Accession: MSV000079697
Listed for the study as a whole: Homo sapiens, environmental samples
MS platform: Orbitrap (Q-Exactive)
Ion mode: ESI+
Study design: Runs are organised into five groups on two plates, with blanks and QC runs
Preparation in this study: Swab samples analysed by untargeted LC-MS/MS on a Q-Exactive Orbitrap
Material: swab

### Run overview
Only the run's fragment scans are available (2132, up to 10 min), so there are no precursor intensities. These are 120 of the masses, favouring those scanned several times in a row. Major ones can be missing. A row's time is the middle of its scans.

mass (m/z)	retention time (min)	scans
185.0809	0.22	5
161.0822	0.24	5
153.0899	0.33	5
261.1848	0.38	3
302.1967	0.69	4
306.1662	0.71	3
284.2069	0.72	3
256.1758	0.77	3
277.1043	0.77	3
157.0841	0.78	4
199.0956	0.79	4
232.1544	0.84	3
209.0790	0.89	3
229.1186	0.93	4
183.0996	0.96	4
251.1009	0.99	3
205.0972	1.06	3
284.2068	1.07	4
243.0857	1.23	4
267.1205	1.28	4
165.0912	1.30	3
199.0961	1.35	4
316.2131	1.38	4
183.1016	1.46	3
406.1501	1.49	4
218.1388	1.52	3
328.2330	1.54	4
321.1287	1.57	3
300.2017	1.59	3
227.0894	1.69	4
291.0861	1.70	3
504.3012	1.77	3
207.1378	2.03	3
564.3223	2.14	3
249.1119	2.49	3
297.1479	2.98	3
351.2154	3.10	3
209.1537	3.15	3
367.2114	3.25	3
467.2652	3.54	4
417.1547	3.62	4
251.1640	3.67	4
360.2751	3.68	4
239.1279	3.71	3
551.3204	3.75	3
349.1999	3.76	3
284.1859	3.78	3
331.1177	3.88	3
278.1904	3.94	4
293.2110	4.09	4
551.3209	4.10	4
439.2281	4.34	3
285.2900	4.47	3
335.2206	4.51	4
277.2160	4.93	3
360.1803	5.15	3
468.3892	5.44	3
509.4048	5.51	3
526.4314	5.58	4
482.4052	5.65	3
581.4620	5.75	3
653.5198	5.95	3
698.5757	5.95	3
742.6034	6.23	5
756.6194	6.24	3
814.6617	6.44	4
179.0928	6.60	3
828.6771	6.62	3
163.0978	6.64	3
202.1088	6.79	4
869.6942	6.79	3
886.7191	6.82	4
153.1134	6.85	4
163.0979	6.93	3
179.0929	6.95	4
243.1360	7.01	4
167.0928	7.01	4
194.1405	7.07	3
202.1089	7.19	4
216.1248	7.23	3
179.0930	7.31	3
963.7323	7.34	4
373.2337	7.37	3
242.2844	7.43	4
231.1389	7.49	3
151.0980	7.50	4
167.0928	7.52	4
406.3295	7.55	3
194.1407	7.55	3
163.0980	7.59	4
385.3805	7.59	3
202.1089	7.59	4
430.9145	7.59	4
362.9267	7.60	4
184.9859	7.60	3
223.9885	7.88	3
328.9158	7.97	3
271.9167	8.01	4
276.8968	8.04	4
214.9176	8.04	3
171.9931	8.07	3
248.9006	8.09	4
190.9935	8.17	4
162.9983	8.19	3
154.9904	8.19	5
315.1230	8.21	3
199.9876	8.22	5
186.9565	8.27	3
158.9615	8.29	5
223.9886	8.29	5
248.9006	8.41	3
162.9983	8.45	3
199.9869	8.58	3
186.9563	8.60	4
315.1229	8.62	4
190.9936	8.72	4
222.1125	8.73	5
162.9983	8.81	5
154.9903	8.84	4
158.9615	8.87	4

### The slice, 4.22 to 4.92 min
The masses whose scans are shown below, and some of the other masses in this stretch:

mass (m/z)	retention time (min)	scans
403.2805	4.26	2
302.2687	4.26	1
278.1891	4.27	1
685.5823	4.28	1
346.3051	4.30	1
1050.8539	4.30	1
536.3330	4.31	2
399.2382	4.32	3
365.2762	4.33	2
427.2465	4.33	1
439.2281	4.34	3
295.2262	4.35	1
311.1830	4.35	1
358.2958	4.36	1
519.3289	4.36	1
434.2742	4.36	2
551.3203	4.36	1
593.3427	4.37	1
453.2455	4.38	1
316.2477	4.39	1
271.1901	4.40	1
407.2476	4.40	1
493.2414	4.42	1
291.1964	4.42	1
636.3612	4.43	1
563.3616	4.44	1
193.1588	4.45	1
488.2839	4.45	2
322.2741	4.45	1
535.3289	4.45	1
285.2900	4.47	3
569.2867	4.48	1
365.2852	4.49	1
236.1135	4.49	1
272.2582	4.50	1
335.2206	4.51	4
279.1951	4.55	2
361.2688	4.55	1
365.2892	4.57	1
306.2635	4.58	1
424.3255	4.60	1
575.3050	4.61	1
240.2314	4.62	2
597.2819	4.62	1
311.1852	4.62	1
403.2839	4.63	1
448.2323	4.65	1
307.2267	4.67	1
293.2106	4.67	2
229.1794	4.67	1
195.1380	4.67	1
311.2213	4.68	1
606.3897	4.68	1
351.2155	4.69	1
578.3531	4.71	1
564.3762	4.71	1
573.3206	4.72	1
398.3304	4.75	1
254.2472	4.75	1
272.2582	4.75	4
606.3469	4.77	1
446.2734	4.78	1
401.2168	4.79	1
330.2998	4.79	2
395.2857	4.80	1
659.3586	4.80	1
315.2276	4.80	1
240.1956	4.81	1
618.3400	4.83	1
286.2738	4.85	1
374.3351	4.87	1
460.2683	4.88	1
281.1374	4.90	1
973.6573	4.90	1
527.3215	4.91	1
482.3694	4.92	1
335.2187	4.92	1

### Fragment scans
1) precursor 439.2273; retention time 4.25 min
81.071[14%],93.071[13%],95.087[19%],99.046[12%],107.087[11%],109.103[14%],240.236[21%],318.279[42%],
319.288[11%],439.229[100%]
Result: No formula scored well. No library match.

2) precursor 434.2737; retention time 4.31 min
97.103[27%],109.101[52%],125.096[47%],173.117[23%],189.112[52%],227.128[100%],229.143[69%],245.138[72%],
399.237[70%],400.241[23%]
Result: Likely formula C21H36O8 ([M+NH4]+, ion C21H40NO8+).
Peak formulas, by exact mass:
109.101 C8H13+
125.096 C8H13O+
173.117 C9H17O3+
189.112 C9H17O4+
227.128 C12H19O4+
229.143 C12H21O4+
245.138 C12H21O5+ loss of C9H19NO3
399.237 C21H35O7+ loss of H2O + NH3

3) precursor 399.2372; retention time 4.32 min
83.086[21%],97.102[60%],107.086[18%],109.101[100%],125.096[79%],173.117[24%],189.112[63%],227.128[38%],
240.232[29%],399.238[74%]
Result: Elutes with scan 2, and the two masses fit one molecule, C21H36O8, as [M+NH4]+ there and [M+H-H2O]+ here. That would make the ion C21H35O7+.
Peak formulas, by exact mass:
83.086 C6H11+
97.102 C7H13+
107.086 C8H11+
109.101 C8H13+
125.096 C8H13O+
173.117 C9H17O3+
189.112 C9H17O4+
227.128 C12H19O4+ loss of C9H16O3
399.238 C21H35O7+ (precursor)

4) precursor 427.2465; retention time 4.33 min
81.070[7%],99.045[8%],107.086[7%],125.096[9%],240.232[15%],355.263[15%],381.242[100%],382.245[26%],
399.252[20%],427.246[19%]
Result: Losses from the precursor: CO to 399.252, CH2O2 to 381.242. Low-mass fragments fit 125.096 C8H13O+, 107.086 C8H11+, 99.045 C5H7O2+, 81.070 C6H9+. Tentative formulas, best first: C26H35O5+, score 0.41. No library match.

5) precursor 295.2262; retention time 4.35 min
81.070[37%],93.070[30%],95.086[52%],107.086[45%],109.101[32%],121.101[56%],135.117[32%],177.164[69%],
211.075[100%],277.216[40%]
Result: Likely formula C18H30O3 ([M+H]+, ion C18H31O3+).
Peak formulas, by exact mass:
81.070 C6H9+
93.070 C7H9+
95.086 C7H11+
107.086 C8H11+ loss of C10H20O3
109.101 C8H13+ loss of C10H18O3
121.101 C9H13+ loss of C9H18O3
135.117 C10H15+ loss of C8H16O3
177.164 C13H21+ loss of C5H10O3
277.216 C18H29O2+ loss of H2O

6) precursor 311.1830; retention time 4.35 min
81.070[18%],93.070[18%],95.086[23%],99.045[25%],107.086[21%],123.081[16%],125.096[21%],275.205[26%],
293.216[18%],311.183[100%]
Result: Low-mass fragments fit 125.096 C8H13O+, 107.086 C8H11+, 99.045 C5H7O2+, 95.086 C7H11+, 93.070 C7H9+, 81.070 C6H9+. No formula scored well. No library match.

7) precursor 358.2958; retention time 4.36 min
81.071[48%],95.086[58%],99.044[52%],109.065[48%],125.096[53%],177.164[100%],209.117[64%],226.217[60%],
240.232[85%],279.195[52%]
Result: Ion formula probably C20H40NO4+. This scan alone may not settle the call.
Peak formulas, by exact mass:
81.071 C6H9+
95.086 C7H11+
99.044 C5H7O2+
109.065 C7H9O+
125.096 C8H13O+
177.164 C13H21+
226.217 C14H28NO+ loss of C6H12O3
240.232 C15H30NO+ loss of C5H10O3

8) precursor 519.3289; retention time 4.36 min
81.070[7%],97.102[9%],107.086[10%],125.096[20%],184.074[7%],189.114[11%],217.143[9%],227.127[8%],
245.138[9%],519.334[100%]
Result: Low-mass fragments fit 125.096 C8H13O+, 107.086 C8H11+, 97.102 C7H13+, 81.070 C6H9+. No formula scored well. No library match.

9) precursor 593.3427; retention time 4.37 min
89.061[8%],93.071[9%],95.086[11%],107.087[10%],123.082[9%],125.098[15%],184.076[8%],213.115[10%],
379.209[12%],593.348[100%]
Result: Low-mass fragments fit 95.086 C7H11+. No formula scored well. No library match.

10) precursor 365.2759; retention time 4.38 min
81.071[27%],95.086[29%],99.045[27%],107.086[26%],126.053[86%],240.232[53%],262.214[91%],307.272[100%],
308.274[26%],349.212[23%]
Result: Low-mass fragments fit 107.086 C8H11+, 99.045 C5H7O2+, 95.086 C7H11+, 81.071 C6H9+. No formula scored well. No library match.

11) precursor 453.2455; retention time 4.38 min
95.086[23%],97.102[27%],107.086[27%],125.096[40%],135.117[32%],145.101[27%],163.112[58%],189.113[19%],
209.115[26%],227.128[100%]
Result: Possibly a dimer of the ion at 227.128. Low-mass fragments fit 163.112 C11H15O+, 145.101 C11H13+, 135.117 C10H15+, 125.096 C8H13O+, 107.086 C8H11+, 97.102 C7H13+, 95.086 C7H11+. No formula scored well. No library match.

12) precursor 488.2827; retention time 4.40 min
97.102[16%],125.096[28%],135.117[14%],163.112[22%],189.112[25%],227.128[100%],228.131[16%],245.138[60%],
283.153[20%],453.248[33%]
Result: Low-mass fragments fit 163.112 C11H15O+, 135.117 C10H15+, 125.096 C8H13O+, 97.102 C7H13+. No formula scored well. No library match.

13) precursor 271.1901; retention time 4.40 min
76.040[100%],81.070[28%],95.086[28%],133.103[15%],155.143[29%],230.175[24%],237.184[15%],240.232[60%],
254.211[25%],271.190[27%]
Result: Ion formula C15H27O4+; adduct and structure open. Much of the strong signal is not assigned to this ion.

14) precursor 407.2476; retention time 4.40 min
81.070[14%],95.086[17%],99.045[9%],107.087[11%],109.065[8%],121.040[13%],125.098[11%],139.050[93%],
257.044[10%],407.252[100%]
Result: Low-mass fragments fit 139.050 C6H7N2O2+, 109.065 C7H9O+, 99.045 C5H7O2+, 95.086 C7H11+, 81.070 C6H9+. No formula scored well. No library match.

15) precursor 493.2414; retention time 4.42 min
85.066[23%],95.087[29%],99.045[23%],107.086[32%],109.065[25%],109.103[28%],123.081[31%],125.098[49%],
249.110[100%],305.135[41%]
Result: Low-mass fragments fit 123.081 C8H11O+, 109.065 C7H9O+, 107.086 C8H11+. No formula scored well. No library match.

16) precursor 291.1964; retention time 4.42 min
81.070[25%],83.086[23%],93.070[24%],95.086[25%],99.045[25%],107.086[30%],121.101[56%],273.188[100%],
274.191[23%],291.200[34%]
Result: Ion formula probably C18H27O3+. This scan alone may not settle the call.

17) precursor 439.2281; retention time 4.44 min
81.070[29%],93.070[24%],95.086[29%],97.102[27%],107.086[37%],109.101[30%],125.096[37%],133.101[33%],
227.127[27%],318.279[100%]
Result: Elutes with scan 2, and together they fit one molecule, C21H36O8, as [M+NH4]+ there and [M+Na]+ here. Going by this scan only: Low-mass fragments fit 133.101 C10H13+, 125.096 C8H13O+, 109.101 C8H13+, 107.086 C8H11+, 97.102 C7H13+, 95.086 C7H11+, 93.070 C7H9+, 81.070 C6H9+. No formula scored well. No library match.

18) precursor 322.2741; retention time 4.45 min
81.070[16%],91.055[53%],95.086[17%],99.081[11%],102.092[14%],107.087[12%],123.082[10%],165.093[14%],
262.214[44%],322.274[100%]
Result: Low-mass fragments fit 102.092 C5H12NO+, 99.081 C6H11O+, 95.086 C7H11+, 91.055 C7H7+, 81.070 C6H9+. No formula scored well. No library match.

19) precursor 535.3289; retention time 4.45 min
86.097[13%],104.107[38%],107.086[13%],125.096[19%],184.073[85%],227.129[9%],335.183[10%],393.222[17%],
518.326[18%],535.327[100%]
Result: Low-mass fragments fit 125.096 C8H13O+, 107.086 C8H11+, 104.107 C5H14NO+, 86.097 C5H12N+. No formula scored well. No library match.

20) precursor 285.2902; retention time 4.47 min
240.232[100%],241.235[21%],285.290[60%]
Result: [M+H]+ of C17H36N2O; probably N-[3-(Dimethylamino)propyl]dodecanamide, CCCCCCCCCCCC(=O)NCCCN(C)C or a near isomer. Class: Fatty Acyls.
Peak formulas, by exact mass:
240.232 C15H30NO+ loss of C2H7N
285.290 C17H37N2O+ (precursor)

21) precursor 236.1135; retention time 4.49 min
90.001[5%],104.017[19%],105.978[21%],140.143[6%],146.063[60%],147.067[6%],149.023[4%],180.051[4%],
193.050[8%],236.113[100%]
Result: Tentative formulas, best first: C10H22NOS2+, score 0.63. If right, neutral C10H21NOS2, [M+H]+. Under C10H22NOS2+: fragment formulas: 180.051 C6H14NOS2+, 146.063 C6H12NOS+, 140.143 C9H18N+, 105.978 C2H4NS2+, 104.017 C3H6NOS+, 90.001 C2H4NOS+. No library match.

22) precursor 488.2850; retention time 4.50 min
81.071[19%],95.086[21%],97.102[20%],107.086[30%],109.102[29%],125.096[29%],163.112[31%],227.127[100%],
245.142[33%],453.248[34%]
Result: Losses from the precursor: H2O + NH3 to 453.248. Low-mass fragments fit 163.112 C11H15O+, 125.096 C8H13O+, 109.102 C8H13+, 107.086 C8H11+, 95.086 C7H11+. No formula scored well. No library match.

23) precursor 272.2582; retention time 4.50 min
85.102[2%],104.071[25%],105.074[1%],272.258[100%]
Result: [M+H]+ of C16H33NO2; probably 2-(Dodecyldimethylammonio)acetate, CCCCCCCCCCCC[N+](C)(C)CC(=O)[O-] or a near isomer. Class: Carboxylic acids and derivatives.
Peak formulas, by exact mass:
85.102 C6H13+ loss of C10H21NO2
104.071 C4H10NO2+ loss of C12H24
272.258 C16H34NO2+ (precursor)

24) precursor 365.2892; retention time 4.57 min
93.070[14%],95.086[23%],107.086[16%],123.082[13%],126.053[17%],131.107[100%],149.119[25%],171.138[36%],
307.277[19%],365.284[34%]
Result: Low-mass fragments fit 131.107 C7H15O2+, 107.086 C8H11+, 95.086 C7H11+, 93.070 C7H9+. Tentative formulas, best first: C19H41O6+, score 0.25. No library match.

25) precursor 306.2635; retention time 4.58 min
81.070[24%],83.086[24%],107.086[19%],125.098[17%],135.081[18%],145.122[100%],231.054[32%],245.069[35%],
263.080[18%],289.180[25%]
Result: Ion formula probably C16H36NO4+. This ion alone may not settle the call.

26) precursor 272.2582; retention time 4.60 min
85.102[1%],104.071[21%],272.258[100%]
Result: [M+H]+ of C16H33NO2; probably 2-(Dodecyldimethylammonio)acetate, CCCCCCCCCCCC[N+](C)(C)CC(=O)[O-] or a near isomer.
Peak formulas, by exact mass:
85.102 C6H13+ loss of C10H21NO2
104.071 C4H10NO2+ loss of C12H24
272.258 C16H34NO2+ (precursor)

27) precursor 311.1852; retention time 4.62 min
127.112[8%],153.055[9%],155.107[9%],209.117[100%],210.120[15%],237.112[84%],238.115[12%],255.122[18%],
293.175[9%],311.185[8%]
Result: Likely formula C17H26O5 ([M+H]+, ion C17H27O5+).
Peak formulas, by exact mass:
127.112 C8H15O+ loss of C9H12O4
153.055 C8H9O3+ loss of C9H18O2
155.107 C9H15O2+ loss of C8H12O3
209.117 C12H17O3+ loss of C5H10O2
237.112 C13H17O4+ loss of C4H10O
255.122 C13H19O5+ loss of C4H8
293.175 C17H25O4+ loss of H2O
311.185 C17H27O5+ (precursor)

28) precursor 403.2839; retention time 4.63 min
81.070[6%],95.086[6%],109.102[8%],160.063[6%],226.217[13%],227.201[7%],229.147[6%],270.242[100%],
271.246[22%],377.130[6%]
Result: Low-mass fragments fit 109.102 C8H13+, 95.086 C7H11+, 81.070 C6H9+. No formula scored well. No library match.

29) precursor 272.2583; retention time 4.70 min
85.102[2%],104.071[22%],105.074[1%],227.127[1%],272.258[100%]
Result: [M+H]+ of C16H33NO2; probably 2-(Dodecyldimethylammonio)acetate, CCCCCCCCCCCC[N+](C)(C)CC(=O)[O-] or a near isomer. Class: Carboxylic acids and derivatives.
Peak formulas, by exact mass:
85.102 C6H13+ loss of C10H21NO2
104.071 C4H10NO2+ loss of C12H24
272.258 C16H34NO2+ (precursor)

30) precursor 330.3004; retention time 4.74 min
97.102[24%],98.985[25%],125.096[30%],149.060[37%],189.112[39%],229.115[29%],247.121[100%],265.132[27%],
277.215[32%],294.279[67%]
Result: Ion formula probably C19H40NO3+.

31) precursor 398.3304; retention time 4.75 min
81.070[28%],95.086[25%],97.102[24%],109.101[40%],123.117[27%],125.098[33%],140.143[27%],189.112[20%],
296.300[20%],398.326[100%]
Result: Low-mass fragments fit 140.143 C9H18N+, 123.117 C9H15+, 109.101 C8H13+, 97.102 C7H13+, 95.086 C7H11+, 81.070 C6H9+. No formula scored well. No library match.

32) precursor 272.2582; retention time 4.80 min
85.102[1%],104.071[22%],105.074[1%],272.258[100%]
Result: [M+H]+ of C16H33NO2; probably 2-(Dodecyldimethylammonio)acetate, CCCCCCCCCCCC[N+](C)(C)CC(=O)[O-] or a near isomer.
Peak formulas, by exact mass:
85.102 C6H13+ loss of C10H21NO2
104.071 C4H10NO2+ loss of C12H24
272.258 C16H34NO2+ (precursor)

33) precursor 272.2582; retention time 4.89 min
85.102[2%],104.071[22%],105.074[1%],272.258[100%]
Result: [M+H]+ of C16H33NO2; probably 2-(Dodecyldimethylammonio)acetate, CCCCCCCCCCCC[N+](C)(C)CC(=O)[O-] or a near isomer.
Peak formulas, by exact mass:
85.102 C6H13+ loss of C10H21NO2
104.071 C4H10NO2+ loss of C12H24
272.258 C16H34NO2+ (precursor)

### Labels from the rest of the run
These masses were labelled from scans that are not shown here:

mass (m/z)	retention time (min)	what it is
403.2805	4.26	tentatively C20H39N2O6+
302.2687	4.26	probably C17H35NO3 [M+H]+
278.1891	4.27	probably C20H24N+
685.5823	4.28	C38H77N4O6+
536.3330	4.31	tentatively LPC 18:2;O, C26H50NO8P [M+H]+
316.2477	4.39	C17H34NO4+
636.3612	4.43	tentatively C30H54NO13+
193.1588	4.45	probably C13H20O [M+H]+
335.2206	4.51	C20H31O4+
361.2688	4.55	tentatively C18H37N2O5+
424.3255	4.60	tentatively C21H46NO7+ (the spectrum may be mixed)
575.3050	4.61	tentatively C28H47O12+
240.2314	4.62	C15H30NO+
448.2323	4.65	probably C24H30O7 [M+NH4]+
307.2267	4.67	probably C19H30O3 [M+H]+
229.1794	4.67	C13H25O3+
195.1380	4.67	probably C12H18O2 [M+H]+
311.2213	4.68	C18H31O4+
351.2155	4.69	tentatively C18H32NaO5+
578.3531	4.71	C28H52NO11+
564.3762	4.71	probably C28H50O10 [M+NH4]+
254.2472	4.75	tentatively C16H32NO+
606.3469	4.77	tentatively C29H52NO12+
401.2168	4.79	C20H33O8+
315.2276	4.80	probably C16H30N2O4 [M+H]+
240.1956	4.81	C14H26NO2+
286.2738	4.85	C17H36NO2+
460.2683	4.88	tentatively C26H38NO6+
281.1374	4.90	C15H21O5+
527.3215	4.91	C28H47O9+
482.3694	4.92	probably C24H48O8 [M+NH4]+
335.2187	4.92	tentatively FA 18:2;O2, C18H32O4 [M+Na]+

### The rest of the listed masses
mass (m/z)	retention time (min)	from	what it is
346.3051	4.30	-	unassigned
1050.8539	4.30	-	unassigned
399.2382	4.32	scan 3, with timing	probably [M+H-H2O]+ of the molecule that gives 434.2742 (C21H36O8)
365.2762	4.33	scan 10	unassigned
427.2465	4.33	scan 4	unassigned
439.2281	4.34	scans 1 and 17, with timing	probably [M+Na]+ of the molecule that gives 434.2742 (C21H36O8)
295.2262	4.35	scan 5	probably C18H30O3 [M+H]+
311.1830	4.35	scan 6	unassigned
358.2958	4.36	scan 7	tentatively C20H40NO4+
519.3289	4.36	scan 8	unassigned
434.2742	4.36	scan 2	probably C21H36O8 [M+NH4]+
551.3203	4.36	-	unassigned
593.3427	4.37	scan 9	unassigned
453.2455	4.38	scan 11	unassigned
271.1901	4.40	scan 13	probably C15H27O4+ (the spectrum may be mixed)
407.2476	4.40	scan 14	unassigned
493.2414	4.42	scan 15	unassigned
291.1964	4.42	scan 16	tentatively C18H27O3+
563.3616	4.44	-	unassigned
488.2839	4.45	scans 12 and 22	unassigned
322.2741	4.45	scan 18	unassigned
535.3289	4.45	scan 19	unassigned
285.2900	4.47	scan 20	likely N-[3-(Dimethylamino)propyl]dodecanamide or an isomer, C17H36N2O [M+H]+, usually a lab contaminant
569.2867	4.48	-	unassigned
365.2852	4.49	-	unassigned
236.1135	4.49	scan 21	unassigned
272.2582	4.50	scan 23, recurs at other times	likely 2-(Dodecyldimethylammonio)acetate or an isomer, C16H33NO2 [M+H]+, usually a lab contaminant (perhaps background, or a peak's tail)
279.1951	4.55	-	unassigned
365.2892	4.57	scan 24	unassigned
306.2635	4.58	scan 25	tentatively C16H36NO4+
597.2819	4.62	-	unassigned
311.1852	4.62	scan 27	probably C17H26O5 [M+H]+
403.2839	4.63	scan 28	unassigned
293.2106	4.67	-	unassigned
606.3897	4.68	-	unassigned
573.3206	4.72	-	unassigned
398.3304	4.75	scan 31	unassigned
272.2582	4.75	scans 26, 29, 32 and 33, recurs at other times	likely 2-(Dodecyldimethylammonio)acetate or an isomer, C16H33NO2 [M+H]+, usually a lab contaminant (perhaps background, or a peak's tail)
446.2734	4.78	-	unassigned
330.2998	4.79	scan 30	tentatively C19H40NO3+
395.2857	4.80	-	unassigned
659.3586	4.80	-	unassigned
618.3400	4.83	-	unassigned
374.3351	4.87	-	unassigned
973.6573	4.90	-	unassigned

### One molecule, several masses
- At 4.36 min, 3 masses probably come from one molecule, C21H36O8: 434.2742 [M+NH4]+, 439.2281 [M+Na]+ and 399.2382 [M+H-H2O]+.